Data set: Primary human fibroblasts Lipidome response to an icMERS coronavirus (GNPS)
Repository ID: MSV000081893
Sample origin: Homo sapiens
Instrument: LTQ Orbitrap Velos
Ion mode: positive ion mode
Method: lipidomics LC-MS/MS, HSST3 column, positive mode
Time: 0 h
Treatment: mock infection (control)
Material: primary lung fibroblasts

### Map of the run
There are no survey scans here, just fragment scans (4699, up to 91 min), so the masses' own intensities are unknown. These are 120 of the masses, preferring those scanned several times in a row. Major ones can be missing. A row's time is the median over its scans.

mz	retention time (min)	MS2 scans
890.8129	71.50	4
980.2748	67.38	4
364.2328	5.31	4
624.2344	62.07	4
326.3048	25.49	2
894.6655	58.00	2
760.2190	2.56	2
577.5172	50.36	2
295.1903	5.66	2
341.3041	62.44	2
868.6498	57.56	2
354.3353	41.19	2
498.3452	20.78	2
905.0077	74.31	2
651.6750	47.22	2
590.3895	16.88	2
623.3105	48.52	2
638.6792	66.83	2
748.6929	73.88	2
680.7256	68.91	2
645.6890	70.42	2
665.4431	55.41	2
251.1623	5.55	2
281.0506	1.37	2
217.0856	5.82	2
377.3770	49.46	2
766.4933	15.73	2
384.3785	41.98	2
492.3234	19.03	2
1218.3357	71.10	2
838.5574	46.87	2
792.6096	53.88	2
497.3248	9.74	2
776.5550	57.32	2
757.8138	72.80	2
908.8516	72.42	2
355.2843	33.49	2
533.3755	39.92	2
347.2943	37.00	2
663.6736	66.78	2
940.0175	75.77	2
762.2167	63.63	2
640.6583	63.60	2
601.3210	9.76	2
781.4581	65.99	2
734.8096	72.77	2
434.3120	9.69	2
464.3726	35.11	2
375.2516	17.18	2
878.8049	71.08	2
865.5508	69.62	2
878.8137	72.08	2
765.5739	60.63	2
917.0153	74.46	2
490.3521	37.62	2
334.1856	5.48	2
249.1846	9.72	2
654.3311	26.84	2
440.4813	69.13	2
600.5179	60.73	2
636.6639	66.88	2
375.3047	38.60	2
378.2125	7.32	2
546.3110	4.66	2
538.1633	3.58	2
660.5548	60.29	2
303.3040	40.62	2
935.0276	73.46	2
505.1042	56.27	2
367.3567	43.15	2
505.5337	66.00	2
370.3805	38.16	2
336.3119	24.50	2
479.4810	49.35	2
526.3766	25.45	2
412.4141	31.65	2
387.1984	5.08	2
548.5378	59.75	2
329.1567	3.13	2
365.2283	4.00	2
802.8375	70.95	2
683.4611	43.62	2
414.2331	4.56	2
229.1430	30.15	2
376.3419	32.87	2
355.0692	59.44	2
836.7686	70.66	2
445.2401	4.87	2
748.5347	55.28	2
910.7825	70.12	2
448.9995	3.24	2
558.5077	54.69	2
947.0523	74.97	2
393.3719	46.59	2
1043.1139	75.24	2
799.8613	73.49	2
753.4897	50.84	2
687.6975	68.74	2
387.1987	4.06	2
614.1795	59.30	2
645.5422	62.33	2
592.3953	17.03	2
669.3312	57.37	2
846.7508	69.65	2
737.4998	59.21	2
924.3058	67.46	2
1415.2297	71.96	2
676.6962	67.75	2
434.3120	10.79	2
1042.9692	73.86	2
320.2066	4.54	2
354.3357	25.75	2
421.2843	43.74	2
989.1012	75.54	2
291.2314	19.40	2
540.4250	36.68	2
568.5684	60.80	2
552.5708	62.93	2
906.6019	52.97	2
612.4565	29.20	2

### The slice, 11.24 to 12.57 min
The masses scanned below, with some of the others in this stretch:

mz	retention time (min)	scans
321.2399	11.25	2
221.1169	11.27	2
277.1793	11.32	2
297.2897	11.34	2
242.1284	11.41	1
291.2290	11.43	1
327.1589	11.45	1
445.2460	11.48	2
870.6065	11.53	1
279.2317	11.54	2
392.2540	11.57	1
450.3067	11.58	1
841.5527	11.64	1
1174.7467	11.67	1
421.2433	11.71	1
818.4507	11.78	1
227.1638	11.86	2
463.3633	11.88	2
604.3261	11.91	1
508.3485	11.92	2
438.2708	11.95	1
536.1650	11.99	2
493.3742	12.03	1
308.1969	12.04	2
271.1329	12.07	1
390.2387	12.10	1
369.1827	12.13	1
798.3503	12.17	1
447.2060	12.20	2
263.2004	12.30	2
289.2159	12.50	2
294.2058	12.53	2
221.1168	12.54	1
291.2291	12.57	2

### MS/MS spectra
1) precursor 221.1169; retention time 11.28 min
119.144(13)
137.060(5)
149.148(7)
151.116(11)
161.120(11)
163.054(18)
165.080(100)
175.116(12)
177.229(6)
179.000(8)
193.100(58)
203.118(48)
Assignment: The ion is C13H17O3+. A better scan would help confirm this. Much of the strong signal is not assigned to this ion.

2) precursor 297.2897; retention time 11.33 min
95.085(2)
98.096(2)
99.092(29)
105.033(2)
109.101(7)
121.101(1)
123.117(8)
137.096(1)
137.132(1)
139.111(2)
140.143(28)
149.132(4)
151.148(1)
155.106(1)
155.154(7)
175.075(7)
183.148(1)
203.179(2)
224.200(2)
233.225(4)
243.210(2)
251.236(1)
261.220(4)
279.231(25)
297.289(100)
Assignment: Peaks explained: 140.143 C9H18N+, 99.092 C5H11N2+. Likely formula C18H36N2O ([M+H]+, ion C18H37N2O+). (p = 0.83).
Possible structures for C18H36N2O [M+H]+ (probability): 0.16 N-(2,2,6,6-tetramethylpiperidin-4-yl)nonanamide, CCCCCCCCC(=O)NC1CC(C)(C)NC(C)(C)C1; 0.14 CC1(C)CC(OC2CC(C)(C)NC(C)(C)C2)CC(C)(C)N1; 0.10 CC1(C)CCCC(C)(C)N1N1C(C)(C)CC(O)CC1(C)C; 0.60 not listed

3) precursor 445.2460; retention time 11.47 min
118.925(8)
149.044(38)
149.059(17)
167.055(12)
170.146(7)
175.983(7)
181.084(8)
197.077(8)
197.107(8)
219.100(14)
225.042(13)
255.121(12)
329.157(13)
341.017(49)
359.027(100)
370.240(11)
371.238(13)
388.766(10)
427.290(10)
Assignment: Likely siloxane background ion. (p = 0.95)

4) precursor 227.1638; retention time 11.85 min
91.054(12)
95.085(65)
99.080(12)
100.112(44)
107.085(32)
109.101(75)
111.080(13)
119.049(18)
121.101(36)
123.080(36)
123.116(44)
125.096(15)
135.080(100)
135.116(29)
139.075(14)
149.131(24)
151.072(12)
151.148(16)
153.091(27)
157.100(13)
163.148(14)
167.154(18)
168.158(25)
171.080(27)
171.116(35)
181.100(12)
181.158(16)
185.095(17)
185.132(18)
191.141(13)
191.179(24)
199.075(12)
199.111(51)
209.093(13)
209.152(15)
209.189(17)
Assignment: Assigned ions: 123.116 C9H15+, 123.080 C8H11O+, 121.101 C9H13+, 109.101 C8H13+, 107.085 C8H11+, 95.085 C7H11+. Likely formula C13H22O3 ([M+H]+, ion C13H23O3+). (p = 0.92)

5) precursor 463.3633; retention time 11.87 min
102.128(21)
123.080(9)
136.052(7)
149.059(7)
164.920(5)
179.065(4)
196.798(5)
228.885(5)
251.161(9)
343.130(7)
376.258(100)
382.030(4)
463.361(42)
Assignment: Candidate ion formulas, none certain: C26H47N4O3+ 0.19. Fragments with one fitting formula: 102.128 C6H16N+.

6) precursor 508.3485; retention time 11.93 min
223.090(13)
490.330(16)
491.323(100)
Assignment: Precursor loses NH3 to 491.323.

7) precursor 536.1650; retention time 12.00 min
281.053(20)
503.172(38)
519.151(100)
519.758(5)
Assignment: Likely siloxane background ion. A better scan would help confirm this. (p = 0.93)

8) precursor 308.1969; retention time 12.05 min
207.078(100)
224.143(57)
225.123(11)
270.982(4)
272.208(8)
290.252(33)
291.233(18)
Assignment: Ion formula probably C16H26N3O3+.

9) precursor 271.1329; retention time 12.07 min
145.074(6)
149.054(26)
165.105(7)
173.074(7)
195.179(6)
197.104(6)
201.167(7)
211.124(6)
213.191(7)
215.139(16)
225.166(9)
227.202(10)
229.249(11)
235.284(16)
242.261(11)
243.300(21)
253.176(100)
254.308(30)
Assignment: The ion is C17H19O3+. A better scan would help confirm this.

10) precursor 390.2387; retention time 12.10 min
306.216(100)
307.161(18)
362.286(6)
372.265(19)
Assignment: Ion formula probably C21H32N3O4+. A better scan would help confirm this. (p = 0.84)

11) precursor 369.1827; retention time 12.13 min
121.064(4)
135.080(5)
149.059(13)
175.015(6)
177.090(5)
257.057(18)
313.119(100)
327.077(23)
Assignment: Candidate ion formulas, none certain: C19H30O5P+ 0.33. Precursor loses C4H8 to 313.119.

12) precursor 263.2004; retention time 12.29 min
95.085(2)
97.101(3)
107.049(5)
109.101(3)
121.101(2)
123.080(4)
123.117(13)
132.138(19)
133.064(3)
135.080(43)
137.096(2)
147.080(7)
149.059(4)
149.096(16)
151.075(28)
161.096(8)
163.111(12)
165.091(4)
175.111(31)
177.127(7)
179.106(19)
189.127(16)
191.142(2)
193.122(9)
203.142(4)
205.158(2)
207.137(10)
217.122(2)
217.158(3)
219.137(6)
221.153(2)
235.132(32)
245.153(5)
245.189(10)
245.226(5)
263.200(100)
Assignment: Fragment formulas: 175.111 C12H15O+, 151.075 C9H11O2+, 135.080 C9H11O+. Ion formula probably C17H27O2+. (p = 0.89)

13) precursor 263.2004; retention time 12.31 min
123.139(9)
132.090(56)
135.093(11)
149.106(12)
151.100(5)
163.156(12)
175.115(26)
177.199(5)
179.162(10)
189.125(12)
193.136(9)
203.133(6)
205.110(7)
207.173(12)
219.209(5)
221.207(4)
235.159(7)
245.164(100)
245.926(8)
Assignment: Ion formula probably C17H27O2+. A better scan would help confirm this. Much of the strong signal is not assigned to this ion.

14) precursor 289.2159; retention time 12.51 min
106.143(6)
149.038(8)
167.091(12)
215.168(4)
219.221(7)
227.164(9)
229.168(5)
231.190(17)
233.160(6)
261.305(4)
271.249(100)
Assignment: The ion is C19H29O2+. A better scan would help confirm this. Much of the strong signal is not assigned to this ion.

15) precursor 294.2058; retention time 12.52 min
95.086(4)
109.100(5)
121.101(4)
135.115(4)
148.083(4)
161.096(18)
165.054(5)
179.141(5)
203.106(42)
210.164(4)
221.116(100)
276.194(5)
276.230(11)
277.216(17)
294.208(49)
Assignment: Assigned ions: 276.194 C17H26NO2+, 221.116 C13H17O3+, 179.141 C12H19O+, 165.054 C9H9O3+, 161.096 C11H13O+, 109.100 C8H13+. Likely formula C17H24O3 ([M+NH4]+, ion C17H28NO3+). (p = 0.78)

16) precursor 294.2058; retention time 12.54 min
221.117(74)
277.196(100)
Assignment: Ion formula probably C17H28NO3+. Much of the strong signal is not assigned to this ion.

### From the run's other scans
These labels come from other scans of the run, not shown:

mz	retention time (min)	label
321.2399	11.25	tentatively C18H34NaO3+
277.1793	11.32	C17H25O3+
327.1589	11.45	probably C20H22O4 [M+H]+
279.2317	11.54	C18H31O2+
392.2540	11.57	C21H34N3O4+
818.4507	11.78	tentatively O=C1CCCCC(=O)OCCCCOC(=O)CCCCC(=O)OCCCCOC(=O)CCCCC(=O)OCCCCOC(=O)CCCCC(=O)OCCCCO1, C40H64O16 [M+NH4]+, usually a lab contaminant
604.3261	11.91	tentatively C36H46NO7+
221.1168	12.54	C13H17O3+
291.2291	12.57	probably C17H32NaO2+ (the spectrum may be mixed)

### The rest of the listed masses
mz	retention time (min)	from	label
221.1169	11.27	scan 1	probably C13H17O3+ (the spectrum may be mixed)
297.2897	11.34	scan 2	probably C18H36N2O [M+H]+
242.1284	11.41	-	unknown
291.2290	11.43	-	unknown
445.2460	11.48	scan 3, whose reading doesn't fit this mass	unknown
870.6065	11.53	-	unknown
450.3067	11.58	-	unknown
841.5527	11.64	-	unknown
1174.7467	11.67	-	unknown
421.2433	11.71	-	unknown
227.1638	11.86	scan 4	probably C13H22O3 [M+H]+
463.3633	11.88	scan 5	unknown
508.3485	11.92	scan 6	unknown
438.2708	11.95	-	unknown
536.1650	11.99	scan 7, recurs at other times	probably a siloxane background ion (perhaps background, or a peak's tail)
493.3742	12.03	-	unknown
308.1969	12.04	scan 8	tentatively C16H26N3O3+
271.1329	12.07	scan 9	probably C17H19O3+
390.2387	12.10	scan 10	tentatively C21H32N3O4+
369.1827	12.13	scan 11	unknown
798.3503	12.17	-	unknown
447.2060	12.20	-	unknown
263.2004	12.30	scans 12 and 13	tentatively C17H27O2+
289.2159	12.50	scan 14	probably C19H29O2+ (the spectrum may be mixed)
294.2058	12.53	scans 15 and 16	probably C17H24O3 [M+NH4]+